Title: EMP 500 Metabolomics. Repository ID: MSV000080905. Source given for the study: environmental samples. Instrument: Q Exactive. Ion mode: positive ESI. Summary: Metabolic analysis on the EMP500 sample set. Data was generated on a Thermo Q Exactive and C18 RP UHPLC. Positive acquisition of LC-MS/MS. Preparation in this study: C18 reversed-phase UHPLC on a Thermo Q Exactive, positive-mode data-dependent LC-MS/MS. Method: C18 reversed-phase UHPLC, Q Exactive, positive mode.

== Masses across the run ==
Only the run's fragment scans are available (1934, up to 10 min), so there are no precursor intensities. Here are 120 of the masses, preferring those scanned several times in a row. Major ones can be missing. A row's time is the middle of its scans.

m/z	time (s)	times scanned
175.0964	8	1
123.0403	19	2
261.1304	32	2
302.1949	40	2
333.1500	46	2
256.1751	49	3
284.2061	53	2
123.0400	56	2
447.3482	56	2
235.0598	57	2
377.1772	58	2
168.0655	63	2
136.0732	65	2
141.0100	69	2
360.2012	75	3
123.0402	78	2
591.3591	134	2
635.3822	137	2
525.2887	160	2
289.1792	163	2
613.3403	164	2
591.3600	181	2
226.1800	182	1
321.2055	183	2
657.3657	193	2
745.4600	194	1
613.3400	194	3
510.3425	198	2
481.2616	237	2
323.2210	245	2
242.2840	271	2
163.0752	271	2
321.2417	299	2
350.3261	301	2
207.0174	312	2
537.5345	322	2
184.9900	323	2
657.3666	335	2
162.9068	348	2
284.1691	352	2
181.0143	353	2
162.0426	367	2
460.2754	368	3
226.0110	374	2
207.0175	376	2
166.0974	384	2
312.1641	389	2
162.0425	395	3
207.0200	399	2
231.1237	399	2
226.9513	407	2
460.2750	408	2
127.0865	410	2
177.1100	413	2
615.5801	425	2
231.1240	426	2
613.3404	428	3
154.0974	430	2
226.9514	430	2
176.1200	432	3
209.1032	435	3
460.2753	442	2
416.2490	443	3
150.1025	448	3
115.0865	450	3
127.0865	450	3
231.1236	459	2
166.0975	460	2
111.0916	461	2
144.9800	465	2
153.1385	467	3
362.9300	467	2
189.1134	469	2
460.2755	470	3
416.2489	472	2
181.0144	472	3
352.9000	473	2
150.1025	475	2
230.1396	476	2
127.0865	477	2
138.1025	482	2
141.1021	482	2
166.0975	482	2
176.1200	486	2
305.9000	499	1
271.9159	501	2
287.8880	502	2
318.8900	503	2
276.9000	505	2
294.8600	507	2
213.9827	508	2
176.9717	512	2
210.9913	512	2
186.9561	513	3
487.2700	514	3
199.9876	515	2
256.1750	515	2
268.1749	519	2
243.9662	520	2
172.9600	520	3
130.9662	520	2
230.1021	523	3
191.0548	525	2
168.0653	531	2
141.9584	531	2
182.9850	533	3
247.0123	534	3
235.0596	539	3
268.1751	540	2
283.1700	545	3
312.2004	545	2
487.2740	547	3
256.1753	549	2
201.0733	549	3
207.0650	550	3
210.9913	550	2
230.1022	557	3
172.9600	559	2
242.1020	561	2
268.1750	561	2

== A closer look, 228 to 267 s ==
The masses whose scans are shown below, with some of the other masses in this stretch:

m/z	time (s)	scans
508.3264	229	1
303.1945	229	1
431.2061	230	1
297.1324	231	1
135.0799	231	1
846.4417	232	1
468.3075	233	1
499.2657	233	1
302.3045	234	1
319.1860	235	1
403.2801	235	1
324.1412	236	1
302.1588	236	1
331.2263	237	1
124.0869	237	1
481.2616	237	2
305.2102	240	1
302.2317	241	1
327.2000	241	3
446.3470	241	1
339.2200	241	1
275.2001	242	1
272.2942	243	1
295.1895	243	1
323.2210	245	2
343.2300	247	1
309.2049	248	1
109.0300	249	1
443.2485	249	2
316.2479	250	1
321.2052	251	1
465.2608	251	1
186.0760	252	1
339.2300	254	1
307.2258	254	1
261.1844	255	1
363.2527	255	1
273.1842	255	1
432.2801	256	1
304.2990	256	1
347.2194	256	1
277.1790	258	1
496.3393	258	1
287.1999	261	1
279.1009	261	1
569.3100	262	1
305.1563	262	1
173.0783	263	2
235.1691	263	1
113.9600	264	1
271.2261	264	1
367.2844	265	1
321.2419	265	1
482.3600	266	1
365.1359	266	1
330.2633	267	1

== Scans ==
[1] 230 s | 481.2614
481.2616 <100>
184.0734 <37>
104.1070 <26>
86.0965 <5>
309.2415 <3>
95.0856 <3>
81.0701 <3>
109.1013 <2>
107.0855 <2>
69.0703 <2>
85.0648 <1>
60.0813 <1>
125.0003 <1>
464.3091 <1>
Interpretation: Low-mass fragments fit 109.1013 C8H13+, 104.1070 C5H14NO+, 95.0856 C7H11+, 86.0965 C5H12N+, 81.0701 C6H9+.

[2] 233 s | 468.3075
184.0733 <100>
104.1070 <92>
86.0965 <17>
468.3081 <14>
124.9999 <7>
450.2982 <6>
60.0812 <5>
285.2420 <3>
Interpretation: Fragments are those of a lysophosphatidylcholine. Mass fits LPC 14:0, C22H46NO7P, as [M+H]+.

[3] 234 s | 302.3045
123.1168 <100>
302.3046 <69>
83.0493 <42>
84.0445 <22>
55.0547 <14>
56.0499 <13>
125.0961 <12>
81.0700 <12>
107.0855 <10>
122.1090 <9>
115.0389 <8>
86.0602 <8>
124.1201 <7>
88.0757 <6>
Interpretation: Ion formula probably C18H40NO2+. This scan alone may not settle the call.
Structure candidates for C18H36O2 [M+NH4]+, most likely first: stearic acid, CCCCCCCCCCCCCCCCCC(=O)O (10%) | none of these (90%)

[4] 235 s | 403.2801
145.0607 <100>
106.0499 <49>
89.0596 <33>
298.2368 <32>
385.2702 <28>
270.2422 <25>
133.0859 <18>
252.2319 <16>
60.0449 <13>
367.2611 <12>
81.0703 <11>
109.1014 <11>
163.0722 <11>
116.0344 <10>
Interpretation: Likely formula C20H38N2O6 ([M+H]+, ion C20H39N2O6+). Likely class: Carboxylic acids and derivatives.
Structure candidates for C20H38N2O6 [M+H]+, most likely first: CCCCCCCCCCCCC(O)CC(=O)NCC(=O)NC(CO)C(=O)O (in silico) (6%) | CC(C)CCCCCCCCCC(O)CC(=O)NCC(=O)NC(CO)C(=O)O (in silico) (5%) | none of these (89%)

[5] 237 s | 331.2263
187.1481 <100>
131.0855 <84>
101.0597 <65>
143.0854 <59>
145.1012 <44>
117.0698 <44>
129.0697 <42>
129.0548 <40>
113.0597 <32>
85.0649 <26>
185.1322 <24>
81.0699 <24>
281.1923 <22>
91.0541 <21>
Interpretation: Ion formula C21H31O3+; adduct and structure open.

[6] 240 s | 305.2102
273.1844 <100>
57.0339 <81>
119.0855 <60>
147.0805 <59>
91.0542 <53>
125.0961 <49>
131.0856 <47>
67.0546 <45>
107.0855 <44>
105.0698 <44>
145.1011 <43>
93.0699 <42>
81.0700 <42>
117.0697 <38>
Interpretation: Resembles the [M+H-H2O]+ spectrum of FA 18:3;O2 (m/z 293.2111); the precursor differs by +C. That gives C19H29O3+. The scaffold is a hypothesis.

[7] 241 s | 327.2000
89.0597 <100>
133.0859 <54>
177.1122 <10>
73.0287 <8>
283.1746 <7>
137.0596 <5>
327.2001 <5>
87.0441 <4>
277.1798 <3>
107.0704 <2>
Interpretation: [M+H]+ of C14H30O8, probably heptaethylene glycol, OCCOCCOCCOCCOCCOCCOCCO. Likely class: Organooxygen compounds.
Structure candidates for C14H30O8 [M+H]+, most likely first: heptaethylene glycol, OCCOCCOCCOCCOCCOCCOCCO (73%) | none of these (27%)

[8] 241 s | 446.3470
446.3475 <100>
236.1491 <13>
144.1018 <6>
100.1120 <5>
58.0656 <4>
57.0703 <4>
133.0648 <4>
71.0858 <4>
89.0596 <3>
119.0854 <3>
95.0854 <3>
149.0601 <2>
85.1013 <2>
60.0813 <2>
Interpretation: Fragments are those of a lyso-DGTS or lyso-DGTA betaine lipid. Mass fits LDGTS 14:0, C24H47NO6, as [M+H]+.

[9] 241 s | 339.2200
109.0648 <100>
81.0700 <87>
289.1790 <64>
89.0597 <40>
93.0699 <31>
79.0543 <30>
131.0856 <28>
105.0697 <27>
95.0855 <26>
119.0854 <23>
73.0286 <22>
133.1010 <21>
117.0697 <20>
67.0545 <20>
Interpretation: Low-mass fragments fit 109.0648 C7H9O+, 93.0699 C7H9+, 89.0597 C4H9O2+, 81.0700 C6H9+, 79.0543 C6H7+.

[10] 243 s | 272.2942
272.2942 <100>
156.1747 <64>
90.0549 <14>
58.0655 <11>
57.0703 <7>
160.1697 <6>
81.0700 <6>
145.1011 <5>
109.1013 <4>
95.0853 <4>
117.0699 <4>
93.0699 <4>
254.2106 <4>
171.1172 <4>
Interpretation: Likely formula C17H37NO ([M+H]+, ion C17H38NO+).

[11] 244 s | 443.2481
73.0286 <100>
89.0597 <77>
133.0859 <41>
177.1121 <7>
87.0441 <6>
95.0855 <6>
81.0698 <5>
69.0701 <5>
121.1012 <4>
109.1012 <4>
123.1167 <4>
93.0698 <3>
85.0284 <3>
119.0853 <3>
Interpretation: Likely formula C19H38O11 ([M+H]+, ion C19H39O11+).
Structure candidates for C19H38O11 [M+H]+, most likely first: O=COCCOCCOCCOCCOCCOCCOCCOCCOCCO (in silico) (17%) | O=C(O)CCOCCOCCOCCOCCOCCOCCOCCOCCO (5%) | none of these (78%)

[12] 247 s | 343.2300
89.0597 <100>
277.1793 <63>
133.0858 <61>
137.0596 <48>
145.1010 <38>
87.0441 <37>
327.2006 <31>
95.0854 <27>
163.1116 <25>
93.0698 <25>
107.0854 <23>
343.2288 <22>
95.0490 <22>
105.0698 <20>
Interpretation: Low-mass fragments fit 107.0854 C8H11+, 95.0854 C7H11+, 93.0698 C7H9+, 89.0597 C4H9O2+, 87.0441 C4H7O2+.

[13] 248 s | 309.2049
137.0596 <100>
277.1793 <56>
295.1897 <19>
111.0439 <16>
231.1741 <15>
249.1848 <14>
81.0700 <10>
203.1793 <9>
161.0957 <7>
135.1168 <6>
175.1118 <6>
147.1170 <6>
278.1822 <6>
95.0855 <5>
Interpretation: Mass differences fit CH4O to 277.1793, C2H4O2 to 249.1848. Likely formula C18H28O4 ([M+H]+, ion C18H29O4+).

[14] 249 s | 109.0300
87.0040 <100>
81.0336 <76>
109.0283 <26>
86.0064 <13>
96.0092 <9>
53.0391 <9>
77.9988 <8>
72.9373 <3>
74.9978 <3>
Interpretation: Likely formula C6H4O2 ([M+H]+, ion C6H5O2+).

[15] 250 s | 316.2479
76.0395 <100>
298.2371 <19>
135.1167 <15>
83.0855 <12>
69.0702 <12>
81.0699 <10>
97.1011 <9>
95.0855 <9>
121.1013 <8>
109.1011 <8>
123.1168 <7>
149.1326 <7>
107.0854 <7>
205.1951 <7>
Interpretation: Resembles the [M+H]+ spectrum of 3-hydroxyhexadecanoyl glycine (CCCCCCCCCCCCCC(O)CC(=O)NCC(=O)O, m/z 330.2639); the precursor differs by -CH2. Ion C17H34NO4+, neutral C17H33NO4. Probably one CH2 fewer (demethylated form or lower homolog); the site is not known.

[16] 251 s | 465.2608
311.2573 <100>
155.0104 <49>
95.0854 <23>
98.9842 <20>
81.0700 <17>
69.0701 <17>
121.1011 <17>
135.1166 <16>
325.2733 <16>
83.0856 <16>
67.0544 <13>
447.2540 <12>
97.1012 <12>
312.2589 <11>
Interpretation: Tentatively the lipid LPG 16:1 (C22H43O9P, [M+H-H2O]+).

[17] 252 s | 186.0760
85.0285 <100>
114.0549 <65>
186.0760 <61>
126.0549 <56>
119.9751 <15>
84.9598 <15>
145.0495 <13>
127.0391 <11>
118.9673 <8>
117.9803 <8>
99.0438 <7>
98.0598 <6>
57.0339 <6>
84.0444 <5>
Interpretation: Best formula C8H11NO4 as [M+H]+; not identified further.

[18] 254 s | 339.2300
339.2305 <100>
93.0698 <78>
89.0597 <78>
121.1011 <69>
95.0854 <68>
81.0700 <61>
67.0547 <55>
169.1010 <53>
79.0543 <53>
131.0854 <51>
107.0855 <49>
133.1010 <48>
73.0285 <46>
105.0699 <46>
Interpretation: Ion formula probably C23H31O2+. This scan alone may not settle the call.

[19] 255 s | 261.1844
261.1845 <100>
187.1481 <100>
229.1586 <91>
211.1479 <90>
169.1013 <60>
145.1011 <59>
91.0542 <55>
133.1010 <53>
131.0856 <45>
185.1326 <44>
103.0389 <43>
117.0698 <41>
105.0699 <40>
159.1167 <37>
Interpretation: Ion formula C17H25O2+; adduct and structure open.

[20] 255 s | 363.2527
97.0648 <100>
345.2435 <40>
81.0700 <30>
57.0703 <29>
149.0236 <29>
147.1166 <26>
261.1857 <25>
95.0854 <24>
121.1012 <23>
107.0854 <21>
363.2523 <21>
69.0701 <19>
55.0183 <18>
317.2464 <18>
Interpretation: Ion formula C22H35O4+; adduct and structure open.

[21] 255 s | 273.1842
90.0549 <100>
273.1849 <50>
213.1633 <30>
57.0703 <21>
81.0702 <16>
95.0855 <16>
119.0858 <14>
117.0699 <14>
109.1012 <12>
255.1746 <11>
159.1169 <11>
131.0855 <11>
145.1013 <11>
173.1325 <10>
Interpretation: Mass differences fit H2O to 255.1746, C2H4O2 to 213.1633. Ion formula C18H25O2+; adduct and structure open.

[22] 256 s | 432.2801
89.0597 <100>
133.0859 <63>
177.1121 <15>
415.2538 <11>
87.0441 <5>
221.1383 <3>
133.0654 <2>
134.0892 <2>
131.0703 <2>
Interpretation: Mass differences fit NH3 to 415.2538. [M+NH4]+ of C18H38O10, probably Nonaethylene glycol, OCCOCCOCCOCCOCCOCCOCCOCCOCCO. Likely class: Organooxygen compounds.
Structure candidates for C18H38O10 [M+NH4]+, most likely first: Nonaethylene glycol, OCCOCCOCCOCCOCCOCCOCCOCCOCCO (88%) | none of these (12%)

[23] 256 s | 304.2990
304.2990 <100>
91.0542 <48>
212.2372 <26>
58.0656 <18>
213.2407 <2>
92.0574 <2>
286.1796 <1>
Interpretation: Tentatively Benzododecinium, CCCCCCCCCCCC[N+](C)(C)Cc1ccccc1 or a related isomer (C21H38N, [M]+).

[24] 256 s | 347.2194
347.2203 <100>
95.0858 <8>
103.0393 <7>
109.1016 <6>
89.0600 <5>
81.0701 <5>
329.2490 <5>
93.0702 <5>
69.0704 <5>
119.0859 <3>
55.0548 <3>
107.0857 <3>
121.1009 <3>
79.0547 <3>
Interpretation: Likely formula C19H32O4 ([M+Na]+, ion C19H32NaO4+).

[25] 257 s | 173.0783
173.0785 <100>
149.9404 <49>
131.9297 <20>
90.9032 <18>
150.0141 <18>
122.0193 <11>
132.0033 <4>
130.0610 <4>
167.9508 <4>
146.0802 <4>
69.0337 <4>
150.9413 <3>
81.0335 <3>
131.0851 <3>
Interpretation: Ion formula probably C6H14NaO4+. Much of the strong signal is not assigned to this ion.

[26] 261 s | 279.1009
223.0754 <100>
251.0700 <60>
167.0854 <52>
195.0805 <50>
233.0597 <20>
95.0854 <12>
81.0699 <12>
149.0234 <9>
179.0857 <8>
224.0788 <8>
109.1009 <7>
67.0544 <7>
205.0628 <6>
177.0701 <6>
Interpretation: Mass differences fit C2H4 to 251.0700, C2H6O to 233.0597. Likely formula C18H14O3 ([M+H]+, ion C18H15O3+).
Structure candidates, most likely first: 2-ethoxy-3-phenylnaphthalene-1,4-dione, CCOC1=C(c2ccccc2)C(=O)c2ccccc2C1=O as [M+H]+ (49%) | 2-ethoxy-6-phenylnaphthalene-1,4-dione, CCOC1=CC(=O)c2cc(-c3ccccc3)ccc2C1=O as [M+H]+ (7%) | ethyl 2-[3-(2-hydroxyphenyl)prop-2-enoyl]benzoate, CCOC(=O)c1ccccc1C(=O)C=Cc1ccccc1O as [M+H-H2O]+ (4%) | CCOC1=C(c2ccccc2)C(=O)C(=O)c2ccccc21 as [M+H]+ (in silico) (3%) | none of these (37%)

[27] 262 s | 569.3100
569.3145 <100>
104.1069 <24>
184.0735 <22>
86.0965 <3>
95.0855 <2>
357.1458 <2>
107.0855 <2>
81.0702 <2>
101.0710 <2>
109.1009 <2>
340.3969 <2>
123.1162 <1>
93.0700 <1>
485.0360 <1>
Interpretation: Low-mass fragments fit 107.0855 C8H11+, 104.1069 C5H14NO+, 95.0855 C7H11+, 86.0965 C5H12N+, 81.0702 C6H9+.

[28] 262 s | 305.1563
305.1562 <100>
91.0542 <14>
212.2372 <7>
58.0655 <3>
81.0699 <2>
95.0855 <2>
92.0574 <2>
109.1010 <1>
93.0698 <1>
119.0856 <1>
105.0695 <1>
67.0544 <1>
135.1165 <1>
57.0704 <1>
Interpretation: [M+Na]+ of C12H26O7, probably Hexaethylene glycol, OCCOCCOCCOCCOCCOCCO. Another ion of the same compound would help confirm this.

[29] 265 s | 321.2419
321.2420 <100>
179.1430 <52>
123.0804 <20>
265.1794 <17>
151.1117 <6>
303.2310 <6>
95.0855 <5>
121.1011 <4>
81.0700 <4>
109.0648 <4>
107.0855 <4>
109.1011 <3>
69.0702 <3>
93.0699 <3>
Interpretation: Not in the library, but it fragments like FA 18:3;O offset by +26.0157 = +C2H2. So [M+H]+ of C20H32O3. The link is tentative.

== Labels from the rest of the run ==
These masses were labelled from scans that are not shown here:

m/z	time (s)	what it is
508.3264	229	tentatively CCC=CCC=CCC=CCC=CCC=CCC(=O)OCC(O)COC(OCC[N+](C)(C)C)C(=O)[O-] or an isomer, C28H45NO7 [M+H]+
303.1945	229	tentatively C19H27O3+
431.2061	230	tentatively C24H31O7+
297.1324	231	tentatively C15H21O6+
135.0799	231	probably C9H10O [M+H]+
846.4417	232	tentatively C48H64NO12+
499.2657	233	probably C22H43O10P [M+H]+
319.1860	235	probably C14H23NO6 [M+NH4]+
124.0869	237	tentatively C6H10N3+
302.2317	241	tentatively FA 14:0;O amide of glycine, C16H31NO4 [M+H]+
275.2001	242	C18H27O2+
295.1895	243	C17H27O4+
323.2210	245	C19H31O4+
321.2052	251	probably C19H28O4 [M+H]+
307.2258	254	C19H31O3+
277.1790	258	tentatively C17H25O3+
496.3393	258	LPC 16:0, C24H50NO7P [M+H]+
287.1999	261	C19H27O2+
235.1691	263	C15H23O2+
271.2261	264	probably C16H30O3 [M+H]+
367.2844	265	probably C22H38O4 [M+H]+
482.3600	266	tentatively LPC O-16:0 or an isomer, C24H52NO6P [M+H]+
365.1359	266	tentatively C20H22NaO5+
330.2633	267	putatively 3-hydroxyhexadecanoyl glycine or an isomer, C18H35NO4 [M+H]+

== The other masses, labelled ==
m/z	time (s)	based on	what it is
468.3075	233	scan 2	LPC 14:0, C22H46NO7P [M+H]+
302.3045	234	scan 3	tentatively C18H40NO2+
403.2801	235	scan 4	probably C20H38N2O6 [M+H]+
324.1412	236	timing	probably [M+Na]+ of the molecule that gives 319.1860 (C14H23NO6)
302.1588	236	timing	probably [M+H]+ of the molecule that gives 319.1860 (C14H23NO6)
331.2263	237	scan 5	C21H31O3+
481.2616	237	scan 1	unlabelled
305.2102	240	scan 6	C19H29O3+
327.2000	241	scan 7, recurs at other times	likely heptaethylene glycol, C14H30O8 [M+H]+, usually a lab contaminant (perhaps background, or a peak's tail)
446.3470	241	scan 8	LDGTS 14:0, C24H47NO6 [M+H]+
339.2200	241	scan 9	unlabelled
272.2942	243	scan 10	probably C17H37NO [M+H]+
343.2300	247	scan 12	unlabelled
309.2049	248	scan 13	probably C18H28O4 [M+H]+
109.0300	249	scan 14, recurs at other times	probably C6H4O2 [M+H]+ (perhaps background, or a peak's tail)
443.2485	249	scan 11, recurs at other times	probably C19H38O11 [M+H]+ (perhaps background, or a peak's tail)
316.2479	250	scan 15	probably C17H33NO4 [M+H]+
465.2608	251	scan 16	tentatively LPG 16:1, C22H43O9P [M+H-H2O]+
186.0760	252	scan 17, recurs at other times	probably C8H11NO4 [M+H]+ (perhaps background, or a peak's tail)
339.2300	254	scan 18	tentatively C23H31O2+
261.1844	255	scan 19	C17H25O2+
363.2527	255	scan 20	C22H35O4+
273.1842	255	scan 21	C18H25O2+
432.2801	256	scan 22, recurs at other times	likely Nonaethylene glycol, C18H38O10 [M+NH4]+, usually a lab contaminant (perhaps background, or a peak's tail)
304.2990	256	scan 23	tentatively Benzododecinium or an isomer, C21H38N [M]+, usually a lab contaminant
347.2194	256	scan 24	probably C19H32O4 [M+Na]+
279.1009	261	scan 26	probably C18H14O3 [M+H]+
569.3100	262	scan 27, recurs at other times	unlabelled (perhaps background, or a peak's tail)
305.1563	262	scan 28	likely Hexaethylene glycol, C12H26O7 [M+Na]+, usually a lab contaminant
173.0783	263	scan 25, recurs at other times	tentatively C6H14NaO4+ (the spectrum may be mixed) (perhaps background, or a peak's tail)
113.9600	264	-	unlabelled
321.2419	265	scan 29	probably C20H32O3 [M+H]+

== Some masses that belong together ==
- At 235 s, 3 masses probably come from one molecule, C14H23NO6: 319.1860 [M+NH4]+, 302.1588 [M+H]+ and 324.1412 [M+Na]+.